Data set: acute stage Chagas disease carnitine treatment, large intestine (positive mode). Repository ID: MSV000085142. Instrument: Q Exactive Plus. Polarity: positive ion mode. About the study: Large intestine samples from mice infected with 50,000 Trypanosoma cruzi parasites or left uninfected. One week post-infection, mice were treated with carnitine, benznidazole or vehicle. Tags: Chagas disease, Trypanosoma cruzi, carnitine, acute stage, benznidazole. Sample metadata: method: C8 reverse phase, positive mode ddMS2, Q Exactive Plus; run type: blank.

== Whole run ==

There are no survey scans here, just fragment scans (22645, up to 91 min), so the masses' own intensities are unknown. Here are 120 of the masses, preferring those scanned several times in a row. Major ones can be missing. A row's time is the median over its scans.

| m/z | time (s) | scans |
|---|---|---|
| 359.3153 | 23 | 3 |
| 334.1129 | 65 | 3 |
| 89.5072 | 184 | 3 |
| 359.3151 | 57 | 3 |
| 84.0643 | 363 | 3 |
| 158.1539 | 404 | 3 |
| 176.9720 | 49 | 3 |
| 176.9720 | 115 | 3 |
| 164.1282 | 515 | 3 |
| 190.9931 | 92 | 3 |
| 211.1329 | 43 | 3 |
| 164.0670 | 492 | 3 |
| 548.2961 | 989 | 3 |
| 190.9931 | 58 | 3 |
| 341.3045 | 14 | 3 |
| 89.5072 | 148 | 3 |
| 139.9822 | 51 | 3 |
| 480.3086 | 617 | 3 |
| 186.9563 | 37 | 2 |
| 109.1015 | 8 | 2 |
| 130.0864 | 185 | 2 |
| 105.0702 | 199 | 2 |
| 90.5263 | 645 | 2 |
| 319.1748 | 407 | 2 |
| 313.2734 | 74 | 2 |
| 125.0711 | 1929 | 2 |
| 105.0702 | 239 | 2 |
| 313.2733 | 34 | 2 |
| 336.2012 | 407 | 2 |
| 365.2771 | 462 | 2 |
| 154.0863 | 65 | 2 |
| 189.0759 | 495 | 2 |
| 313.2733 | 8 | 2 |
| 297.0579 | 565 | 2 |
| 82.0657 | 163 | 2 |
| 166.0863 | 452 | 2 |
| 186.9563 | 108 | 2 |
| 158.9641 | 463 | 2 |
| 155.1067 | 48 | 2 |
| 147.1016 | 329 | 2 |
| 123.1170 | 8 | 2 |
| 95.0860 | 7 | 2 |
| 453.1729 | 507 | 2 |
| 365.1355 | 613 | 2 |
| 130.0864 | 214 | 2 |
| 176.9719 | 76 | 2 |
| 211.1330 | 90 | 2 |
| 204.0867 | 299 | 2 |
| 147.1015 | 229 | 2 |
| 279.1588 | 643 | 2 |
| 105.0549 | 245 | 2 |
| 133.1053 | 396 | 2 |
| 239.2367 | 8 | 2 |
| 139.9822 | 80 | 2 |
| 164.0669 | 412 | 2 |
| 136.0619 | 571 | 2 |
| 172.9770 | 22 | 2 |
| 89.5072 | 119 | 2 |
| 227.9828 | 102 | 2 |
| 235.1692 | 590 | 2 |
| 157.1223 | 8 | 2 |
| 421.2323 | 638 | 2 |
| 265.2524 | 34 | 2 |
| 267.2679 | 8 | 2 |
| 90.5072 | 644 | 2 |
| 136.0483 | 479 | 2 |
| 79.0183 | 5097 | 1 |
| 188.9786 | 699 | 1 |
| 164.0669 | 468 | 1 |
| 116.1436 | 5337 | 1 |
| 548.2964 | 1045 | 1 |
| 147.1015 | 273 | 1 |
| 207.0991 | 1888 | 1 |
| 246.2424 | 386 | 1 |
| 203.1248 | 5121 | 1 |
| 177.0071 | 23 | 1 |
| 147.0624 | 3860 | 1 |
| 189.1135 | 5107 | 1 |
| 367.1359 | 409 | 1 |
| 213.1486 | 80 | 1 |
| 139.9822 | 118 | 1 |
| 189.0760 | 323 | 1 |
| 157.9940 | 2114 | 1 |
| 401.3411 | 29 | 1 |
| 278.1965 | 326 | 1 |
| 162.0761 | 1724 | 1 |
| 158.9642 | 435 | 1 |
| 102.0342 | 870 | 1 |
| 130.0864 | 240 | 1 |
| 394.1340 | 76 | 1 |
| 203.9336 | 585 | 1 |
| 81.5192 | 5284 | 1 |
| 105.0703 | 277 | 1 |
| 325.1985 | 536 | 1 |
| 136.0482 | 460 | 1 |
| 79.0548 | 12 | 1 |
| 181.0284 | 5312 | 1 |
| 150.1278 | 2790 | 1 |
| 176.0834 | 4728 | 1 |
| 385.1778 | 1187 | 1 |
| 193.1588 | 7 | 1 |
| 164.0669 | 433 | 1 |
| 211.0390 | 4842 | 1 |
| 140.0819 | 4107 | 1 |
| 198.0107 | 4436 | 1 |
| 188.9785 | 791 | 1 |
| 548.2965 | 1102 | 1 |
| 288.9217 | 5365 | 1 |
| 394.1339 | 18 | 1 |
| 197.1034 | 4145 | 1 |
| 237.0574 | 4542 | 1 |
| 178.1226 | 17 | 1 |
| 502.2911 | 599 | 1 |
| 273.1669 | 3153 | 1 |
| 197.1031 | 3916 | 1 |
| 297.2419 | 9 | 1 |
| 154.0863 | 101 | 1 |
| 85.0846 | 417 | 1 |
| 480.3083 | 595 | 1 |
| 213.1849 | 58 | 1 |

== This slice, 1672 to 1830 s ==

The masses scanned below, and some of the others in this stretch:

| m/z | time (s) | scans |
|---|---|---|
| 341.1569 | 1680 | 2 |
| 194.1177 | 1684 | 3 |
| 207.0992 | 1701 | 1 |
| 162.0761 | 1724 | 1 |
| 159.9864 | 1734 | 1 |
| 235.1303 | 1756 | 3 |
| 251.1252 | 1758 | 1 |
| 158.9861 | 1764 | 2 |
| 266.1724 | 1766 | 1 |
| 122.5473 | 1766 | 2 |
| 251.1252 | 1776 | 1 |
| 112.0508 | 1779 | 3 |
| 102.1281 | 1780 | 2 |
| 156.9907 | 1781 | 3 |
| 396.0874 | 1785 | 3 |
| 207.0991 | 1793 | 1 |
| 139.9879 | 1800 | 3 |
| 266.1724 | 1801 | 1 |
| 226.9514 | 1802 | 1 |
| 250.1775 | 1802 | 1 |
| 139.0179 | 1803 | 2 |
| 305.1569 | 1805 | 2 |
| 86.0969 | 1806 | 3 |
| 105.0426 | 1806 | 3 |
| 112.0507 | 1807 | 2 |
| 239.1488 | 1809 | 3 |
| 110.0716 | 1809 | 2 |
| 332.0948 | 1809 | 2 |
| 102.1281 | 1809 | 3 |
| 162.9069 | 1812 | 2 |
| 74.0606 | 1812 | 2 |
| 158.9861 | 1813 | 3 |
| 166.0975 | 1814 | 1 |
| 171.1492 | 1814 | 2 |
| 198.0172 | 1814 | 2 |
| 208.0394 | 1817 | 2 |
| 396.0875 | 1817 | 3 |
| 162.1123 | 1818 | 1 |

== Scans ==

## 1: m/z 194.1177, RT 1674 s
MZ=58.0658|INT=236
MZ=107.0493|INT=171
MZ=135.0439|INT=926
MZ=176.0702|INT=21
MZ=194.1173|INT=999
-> [M]+ of C11H16NO2; best candidate, uncertain: (4-carboxyphenyl)methyl-trimethylazanium, C[N+](C)(C)Cc1ccc(C(=O)O)cc1.
Fragment ions:
  58.0658 = C3H8N+
  107.0493 = C7H7O+
  135.0439 = C8H7O2+
  194.1173 = C11H16NO2+ precursor
Ranked candidates for C11H16NO2 [M]+:
  0.58 (4-carboxyphenyl)methyl-trimethylazanium, C[N+](C)(C)Cc1ccc(C(=O)O)cc1
  0.06 (3-carboxyphenyl)methyl-trimethylazanium, C[N+](C)(C)Cc1cccc(C(=O)O)c1
  0.36 none of these

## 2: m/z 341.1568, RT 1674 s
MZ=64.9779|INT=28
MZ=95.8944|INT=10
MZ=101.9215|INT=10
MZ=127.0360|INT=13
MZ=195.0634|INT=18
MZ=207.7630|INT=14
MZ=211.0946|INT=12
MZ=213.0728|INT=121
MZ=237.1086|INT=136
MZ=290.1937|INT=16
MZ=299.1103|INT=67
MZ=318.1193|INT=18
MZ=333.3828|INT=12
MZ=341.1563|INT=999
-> Likely formula C15H26O7 ([M+Na]+, ion C15H26NaO7+).

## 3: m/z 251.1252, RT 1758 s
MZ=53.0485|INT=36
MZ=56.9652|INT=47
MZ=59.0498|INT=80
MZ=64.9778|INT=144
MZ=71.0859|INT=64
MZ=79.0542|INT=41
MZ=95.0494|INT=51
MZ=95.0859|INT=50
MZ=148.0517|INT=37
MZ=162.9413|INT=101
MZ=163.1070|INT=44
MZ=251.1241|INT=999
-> Tentative composition C12H20NaO4+. The call may need more than this one scan.

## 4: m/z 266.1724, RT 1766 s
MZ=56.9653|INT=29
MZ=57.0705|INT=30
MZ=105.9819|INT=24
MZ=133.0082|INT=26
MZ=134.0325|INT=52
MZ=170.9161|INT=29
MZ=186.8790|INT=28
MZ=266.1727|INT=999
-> The ion is C13H25NNaO3+. Another ion of the same compound would help confirm this.

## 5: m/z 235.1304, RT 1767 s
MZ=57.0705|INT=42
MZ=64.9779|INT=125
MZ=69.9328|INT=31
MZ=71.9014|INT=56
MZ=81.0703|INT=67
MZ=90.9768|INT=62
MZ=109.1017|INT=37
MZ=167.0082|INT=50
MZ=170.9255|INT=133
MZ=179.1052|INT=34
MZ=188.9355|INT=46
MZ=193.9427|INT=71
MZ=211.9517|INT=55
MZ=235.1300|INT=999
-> Tentative composition C12H20NaO3+. The call may need more than this one scan.

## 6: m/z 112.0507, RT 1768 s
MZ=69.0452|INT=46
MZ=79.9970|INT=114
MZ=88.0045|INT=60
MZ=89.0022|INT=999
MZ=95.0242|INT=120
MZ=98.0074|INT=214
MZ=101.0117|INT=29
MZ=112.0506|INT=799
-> Tentative composition C4H6N3O+. Much of the strong signal is not assigned to this ion.

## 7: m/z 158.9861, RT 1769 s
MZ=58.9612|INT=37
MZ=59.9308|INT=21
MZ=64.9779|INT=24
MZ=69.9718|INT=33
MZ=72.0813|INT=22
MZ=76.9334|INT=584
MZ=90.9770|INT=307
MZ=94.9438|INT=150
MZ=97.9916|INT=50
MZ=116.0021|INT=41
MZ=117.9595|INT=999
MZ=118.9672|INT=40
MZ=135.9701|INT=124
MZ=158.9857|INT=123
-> Likely inorganic or metal-containing ion.

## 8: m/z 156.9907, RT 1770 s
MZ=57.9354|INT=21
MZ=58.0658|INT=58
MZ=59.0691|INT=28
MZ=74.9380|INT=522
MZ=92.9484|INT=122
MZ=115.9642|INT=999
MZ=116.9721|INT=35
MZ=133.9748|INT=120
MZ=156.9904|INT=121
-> Likely inorganic or metal-containing ion.

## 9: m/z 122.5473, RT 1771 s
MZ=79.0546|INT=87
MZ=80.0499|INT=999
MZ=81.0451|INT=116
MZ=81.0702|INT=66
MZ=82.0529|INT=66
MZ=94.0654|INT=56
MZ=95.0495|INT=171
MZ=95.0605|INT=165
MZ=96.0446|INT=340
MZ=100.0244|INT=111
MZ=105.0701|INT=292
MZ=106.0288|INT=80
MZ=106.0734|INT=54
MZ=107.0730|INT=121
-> Unknown.

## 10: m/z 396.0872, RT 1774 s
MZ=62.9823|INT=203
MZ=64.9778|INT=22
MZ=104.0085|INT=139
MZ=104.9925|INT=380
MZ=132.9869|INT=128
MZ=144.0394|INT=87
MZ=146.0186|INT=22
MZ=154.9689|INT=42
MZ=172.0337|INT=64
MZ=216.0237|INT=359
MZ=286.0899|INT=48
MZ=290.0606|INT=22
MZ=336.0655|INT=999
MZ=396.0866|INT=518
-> Neutral losses: C2H4O2 to 336.0655, C6H12O6 to 216.0237.

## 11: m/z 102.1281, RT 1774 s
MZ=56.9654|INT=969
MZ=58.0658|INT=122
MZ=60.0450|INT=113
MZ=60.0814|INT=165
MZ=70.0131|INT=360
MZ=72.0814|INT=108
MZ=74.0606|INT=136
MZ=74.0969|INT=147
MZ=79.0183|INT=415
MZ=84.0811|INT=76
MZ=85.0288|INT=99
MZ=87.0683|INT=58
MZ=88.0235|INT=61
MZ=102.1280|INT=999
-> Neutral losses: C2H4 to 74.0969, C3H6 to 60.0814.

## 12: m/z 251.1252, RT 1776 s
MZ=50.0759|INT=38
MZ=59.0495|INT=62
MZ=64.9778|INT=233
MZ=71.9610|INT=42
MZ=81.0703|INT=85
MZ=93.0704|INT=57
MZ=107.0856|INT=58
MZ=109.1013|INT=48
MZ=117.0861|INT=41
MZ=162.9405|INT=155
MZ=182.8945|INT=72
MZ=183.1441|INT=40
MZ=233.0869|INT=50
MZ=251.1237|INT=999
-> By mass alone: 109.1013 C8H13+, 107.0856 C8H11+, 81.0703 C6H9+, 59.0495 C3H7O+.

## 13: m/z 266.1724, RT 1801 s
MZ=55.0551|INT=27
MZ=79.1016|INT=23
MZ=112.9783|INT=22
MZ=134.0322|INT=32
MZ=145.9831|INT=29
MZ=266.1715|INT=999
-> The ion is C13H25NNaO3+. Another ion of the same compound would help confirm this.

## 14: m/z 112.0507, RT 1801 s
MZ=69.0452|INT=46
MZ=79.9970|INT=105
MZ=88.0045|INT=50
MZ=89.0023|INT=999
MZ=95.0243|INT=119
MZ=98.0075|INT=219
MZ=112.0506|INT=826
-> Tentative composition C4H6N3O+. Much of the strong signal is not assigned to this ion.

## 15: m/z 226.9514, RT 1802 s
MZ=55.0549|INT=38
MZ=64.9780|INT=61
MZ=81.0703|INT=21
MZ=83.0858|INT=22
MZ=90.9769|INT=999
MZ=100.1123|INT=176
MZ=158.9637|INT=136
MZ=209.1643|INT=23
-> Likely salt cluster ion.

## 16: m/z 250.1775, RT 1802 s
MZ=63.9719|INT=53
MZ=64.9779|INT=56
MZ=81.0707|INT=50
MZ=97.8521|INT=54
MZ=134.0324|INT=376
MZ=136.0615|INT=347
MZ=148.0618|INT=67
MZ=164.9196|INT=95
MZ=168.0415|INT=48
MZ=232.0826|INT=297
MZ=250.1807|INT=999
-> By mass alone: 148.0618 C6H6N5+, 136.0615 C5H6N5+.

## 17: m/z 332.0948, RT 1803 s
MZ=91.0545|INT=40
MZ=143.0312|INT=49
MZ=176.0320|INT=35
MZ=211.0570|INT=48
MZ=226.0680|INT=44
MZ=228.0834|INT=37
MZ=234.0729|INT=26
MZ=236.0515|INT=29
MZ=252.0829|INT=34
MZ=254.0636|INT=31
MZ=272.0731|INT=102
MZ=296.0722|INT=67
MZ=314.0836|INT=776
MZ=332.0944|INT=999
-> The ion is C11H19NNaO9+.

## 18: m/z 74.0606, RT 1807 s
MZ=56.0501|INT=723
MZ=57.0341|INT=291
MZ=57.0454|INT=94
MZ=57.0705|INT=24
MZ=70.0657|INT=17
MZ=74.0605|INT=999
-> Tentative composition C3H8NO+.
Fragment ions:
  56.0501 = C3H6N+
  57.0341 = C3H5O+
  74.0605 = C3H8NO+ precursor
Ranked candidates for C3H7NO [M+H]+:
  0.09 2-aminoprop-2-en-1-ol, C=C(N)CO
  0.08 N-Methylacetamide, CNC(C)=O
  0.07 Propanamide, CCC(N)=O
  0.06 Aminoacetone, CC(=O)CN
  0.06 3-aminoprop-2-en-1-ol, NC=CCO
  0.64 none of these

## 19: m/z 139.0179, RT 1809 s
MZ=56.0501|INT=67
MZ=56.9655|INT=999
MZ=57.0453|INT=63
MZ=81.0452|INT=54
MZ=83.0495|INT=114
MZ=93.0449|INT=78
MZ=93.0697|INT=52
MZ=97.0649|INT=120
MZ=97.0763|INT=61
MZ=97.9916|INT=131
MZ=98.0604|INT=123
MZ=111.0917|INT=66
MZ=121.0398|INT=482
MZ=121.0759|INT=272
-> Unknown.

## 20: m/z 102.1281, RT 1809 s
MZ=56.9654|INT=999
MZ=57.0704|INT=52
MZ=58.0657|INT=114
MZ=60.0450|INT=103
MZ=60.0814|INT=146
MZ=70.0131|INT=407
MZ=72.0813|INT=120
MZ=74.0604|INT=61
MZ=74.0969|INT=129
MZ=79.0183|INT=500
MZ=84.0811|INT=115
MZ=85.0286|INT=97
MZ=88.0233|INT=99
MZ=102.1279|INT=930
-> Neutral losses: C2H4 to 74.0969, C3H6 to 60.0814. By mass alone: 74.0969 C4H12N+.

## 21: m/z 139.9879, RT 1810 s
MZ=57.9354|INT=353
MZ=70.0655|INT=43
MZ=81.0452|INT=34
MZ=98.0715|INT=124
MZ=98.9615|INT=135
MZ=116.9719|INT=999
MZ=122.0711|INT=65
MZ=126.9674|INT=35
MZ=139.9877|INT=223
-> Likely inorganic or metal-containing ion. This scan alone may not settle the call.

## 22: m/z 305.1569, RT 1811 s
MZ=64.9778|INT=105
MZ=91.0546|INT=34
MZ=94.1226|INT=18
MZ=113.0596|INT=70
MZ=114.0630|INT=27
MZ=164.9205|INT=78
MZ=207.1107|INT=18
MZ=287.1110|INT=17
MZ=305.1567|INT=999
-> By mass alone: 113.0596 C6H9O2+, 91.0546 C7H7+.

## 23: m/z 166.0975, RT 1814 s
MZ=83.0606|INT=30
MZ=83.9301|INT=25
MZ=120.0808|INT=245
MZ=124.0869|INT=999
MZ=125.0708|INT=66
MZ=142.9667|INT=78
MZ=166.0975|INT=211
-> Likely formula C8H11N3O ([M+H]+, ion C8H12N3O+). Class: Organonitrogen compounds.
Fragment ions:
  124.0869 = C6H10N3+
  125.0708 = C6H9N2O+
  166.0975 = C8H12N3O+ precursor

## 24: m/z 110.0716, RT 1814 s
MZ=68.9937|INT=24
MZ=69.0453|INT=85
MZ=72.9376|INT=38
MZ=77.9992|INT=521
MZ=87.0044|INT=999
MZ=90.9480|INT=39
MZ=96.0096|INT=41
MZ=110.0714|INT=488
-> Likely formula C5H7N3 ([M+H]+, ion C5H8N3+). Much of the strong signal is not assigned to this ion.

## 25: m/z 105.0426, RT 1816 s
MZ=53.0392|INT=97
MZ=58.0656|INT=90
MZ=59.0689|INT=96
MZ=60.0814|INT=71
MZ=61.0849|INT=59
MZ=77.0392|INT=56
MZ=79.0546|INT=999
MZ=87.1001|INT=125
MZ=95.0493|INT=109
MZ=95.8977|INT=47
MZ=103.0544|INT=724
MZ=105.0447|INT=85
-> Unassigned.

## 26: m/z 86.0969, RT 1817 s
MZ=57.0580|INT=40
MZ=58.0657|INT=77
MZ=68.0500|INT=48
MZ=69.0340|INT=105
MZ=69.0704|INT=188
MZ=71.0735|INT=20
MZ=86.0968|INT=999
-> Neutral losses: NH3 to 69.0704, C2H4 to 58.0657.

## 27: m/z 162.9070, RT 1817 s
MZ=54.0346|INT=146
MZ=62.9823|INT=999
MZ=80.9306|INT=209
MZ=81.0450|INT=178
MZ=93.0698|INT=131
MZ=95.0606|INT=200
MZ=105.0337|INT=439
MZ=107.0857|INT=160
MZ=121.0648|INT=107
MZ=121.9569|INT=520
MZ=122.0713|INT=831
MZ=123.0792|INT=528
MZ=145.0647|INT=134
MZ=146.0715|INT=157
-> Unknown.

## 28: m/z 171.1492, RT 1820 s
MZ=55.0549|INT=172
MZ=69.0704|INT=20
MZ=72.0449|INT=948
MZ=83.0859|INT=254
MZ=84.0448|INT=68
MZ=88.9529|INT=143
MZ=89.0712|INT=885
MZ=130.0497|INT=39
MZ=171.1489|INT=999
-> [M+H]+ of C9H18N2O; best candidate, uncertain: 3-Cyclohexyl-1,1-dimethylurea, CN(C)C(=O)NC1CCCCC1.
Fragment ions:
  55.0549 = C4H7+
  72.0449 = C3H6NO+
  83.0859 = C6H11+
  84.0448 = C4H6NO+
  89.0712 = C3H9N2O+
  171.1489 = C9H19N2O+ precursor
Ranked candidates for C9H18N2O [M+H]+:
  0.56 3-Cyclohexyl-1,1-dimethylurea, CN(C)C(=O)NC1CCCCC1
  0.44 none of these

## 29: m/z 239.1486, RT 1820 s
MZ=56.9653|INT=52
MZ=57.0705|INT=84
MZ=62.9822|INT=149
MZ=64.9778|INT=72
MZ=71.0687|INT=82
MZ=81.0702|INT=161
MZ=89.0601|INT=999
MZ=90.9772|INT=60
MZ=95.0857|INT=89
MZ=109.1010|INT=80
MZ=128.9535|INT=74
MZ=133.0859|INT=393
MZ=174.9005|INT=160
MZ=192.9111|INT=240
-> [M+H]+ of C10H22O6; a weak lead is pentaethylene glycol, OCCOCCOCCOCCOCCO or something close to it.
Fragment ions:
  57.0705 = C4H9+
  81.0702 = C6H9+
  89.0601 = C4H9O2+
  95.0857 = C7H11+
  109.1010 = C8H13+
  133.0859 = C6H13O3+
Ranked candidates for C10H22O6 [M+H]+:
  0.44 pentaethylene glycol, OCCOCCOCCOCCOCCO
  0.56 none of these

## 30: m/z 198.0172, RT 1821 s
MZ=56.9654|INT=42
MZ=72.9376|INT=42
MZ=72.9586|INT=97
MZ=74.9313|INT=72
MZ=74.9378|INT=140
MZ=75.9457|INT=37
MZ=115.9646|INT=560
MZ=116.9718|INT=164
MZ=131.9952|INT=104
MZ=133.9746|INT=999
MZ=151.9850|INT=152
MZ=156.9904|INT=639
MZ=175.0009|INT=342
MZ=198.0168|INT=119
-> Likely inorganic or metal-containing ion.

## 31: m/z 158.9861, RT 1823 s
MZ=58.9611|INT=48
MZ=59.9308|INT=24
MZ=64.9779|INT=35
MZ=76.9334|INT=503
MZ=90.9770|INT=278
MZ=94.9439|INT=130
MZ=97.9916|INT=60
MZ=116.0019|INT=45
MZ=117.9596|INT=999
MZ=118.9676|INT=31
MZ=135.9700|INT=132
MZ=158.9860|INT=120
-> Likely inorganic or metal-containing ion.

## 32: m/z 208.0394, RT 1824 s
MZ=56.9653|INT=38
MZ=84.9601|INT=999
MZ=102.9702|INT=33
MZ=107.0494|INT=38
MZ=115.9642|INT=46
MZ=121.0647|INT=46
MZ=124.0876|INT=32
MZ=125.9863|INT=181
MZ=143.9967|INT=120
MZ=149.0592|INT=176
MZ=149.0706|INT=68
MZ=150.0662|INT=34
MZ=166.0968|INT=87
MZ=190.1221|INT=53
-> Likely inorganic or metal-containing ion.

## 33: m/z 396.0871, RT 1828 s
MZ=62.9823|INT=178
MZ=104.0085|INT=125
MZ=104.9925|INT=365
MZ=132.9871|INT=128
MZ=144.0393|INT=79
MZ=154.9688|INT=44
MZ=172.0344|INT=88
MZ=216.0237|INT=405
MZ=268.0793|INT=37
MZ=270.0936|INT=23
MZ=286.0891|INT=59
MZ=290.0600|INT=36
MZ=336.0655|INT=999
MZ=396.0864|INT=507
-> Neutral losses: C2H4O2 to 336.0655, C6H12O6 to 216.0237.

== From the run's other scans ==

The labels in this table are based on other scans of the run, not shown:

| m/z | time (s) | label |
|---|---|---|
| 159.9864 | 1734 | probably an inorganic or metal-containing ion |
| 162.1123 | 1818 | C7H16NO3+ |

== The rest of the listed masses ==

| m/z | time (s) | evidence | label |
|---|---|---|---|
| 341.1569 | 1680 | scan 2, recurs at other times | probably C15H26O7 [M+Na]+ (perhaps background, or a peak's tail) |
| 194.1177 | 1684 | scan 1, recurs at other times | tentatively (4-carboxyphenyl)methyl-trimethylazanium, C11H16NO2 [M]+, usually a lab contaminant (perhaps background, or a peak's tail) |
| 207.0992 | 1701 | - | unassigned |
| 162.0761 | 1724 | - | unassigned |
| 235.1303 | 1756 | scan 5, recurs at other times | tentatively C12H20NaO3+ (perhaps background, or a peak's tail) |
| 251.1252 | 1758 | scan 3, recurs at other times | tentatively C12H20NaO4+ (perhaps background, or a peak's tail) |
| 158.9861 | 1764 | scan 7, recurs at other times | probably an inorganic or metal-containing ion (perhaps background, or a peak's tail) |
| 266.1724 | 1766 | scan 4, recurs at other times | probably C13H25NNaO3+ (perhaps background, or a peak's tail) |
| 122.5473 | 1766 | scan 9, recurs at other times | unassigned (perhaps background, or a peak's tail) |
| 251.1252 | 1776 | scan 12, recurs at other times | unassigned (perhaps background, or a peak's tail) |
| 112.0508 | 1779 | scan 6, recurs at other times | tentatively C4H6N3O+ (the spectrum may be mixed) (perhaps background, or a peak's tail) |
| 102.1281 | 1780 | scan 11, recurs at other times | unassigned (perhaps background, or a peak's tail) |
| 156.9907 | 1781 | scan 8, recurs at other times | probably an inorganic or metal-containing ion (perhaps background, or a peak's tail) |
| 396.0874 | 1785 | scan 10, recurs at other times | unassigned (perhaps background, or a peak's tail) |
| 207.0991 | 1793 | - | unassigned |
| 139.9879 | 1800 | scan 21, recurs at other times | probably an inorganic or metal-containing ion (perhaps background, or a peak's tail) |
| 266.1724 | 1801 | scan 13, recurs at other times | probably C13H25NNaO3+ (perhaps background, or a peak's tail) |
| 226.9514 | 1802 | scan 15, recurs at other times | probably a salt cluster ion (perhaps background, or a peak's tail) |
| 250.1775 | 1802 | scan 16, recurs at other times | unassigned (perhaps background, or a peak's tail) |
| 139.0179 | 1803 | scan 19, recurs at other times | unassigned (perhaps background, or a peak's tail) |
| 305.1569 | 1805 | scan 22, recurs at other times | unassigned (perhaps background, or a peak's tail) |
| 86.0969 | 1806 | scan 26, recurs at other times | unassigned (perhaps background, or a peak's tail) |
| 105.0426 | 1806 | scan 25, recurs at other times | unassigned (perhaps background, or a peak's tail) |
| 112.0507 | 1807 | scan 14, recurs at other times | tentatively C4H6N3O+ (the spectrum may be mixed) (perhaps background, or a peak's tail) |
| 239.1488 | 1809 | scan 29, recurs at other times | tentatively pentaethylene glycol or an isomer, C10H22O6 [M+H]+, usually a lab contaminant (perhaps background, or a peak's tail) |
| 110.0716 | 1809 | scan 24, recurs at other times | probably C5H7N3 [M+H]+ (the spectrum may be mixed) (perhaps background, or a peak's tail) |
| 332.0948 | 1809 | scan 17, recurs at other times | probably C11H19NNaO9+ (perhaps background, or a peak's tail) |
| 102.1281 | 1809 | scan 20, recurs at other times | unassigned (perhaps background, or a peak's tail) |
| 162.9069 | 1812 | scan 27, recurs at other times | unassigned (perhaps background, or a peak's tail) |
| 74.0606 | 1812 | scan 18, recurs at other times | tentatively C3H8NO+ (perhaps background, or a peak's tail) |
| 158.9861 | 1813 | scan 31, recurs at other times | probably an inorganic or metal-containing ion (perhaps background, or a peak's tail) |
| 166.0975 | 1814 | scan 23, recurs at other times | probably C8H11N3O [M+H]+ (perhaps background, or a peak's tail) |
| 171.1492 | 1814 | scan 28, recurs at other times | tentatively 3-Cyclohexyl-1,1-dimethylurea, C9H18N2O [M+H]+ (perhaps background, or a peak's tail) |
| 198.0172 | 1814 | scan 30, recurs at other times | probably an inorganic or metal-containing ion (perhaps background, or a peak's tail) |
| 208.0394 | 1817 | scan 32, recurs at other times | probably an inorganic or metal-containing ion (perhaps background, or a peak's tail) |
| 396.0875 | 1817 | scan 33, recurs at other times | unassigned (perhaps background, or a peak's tail) |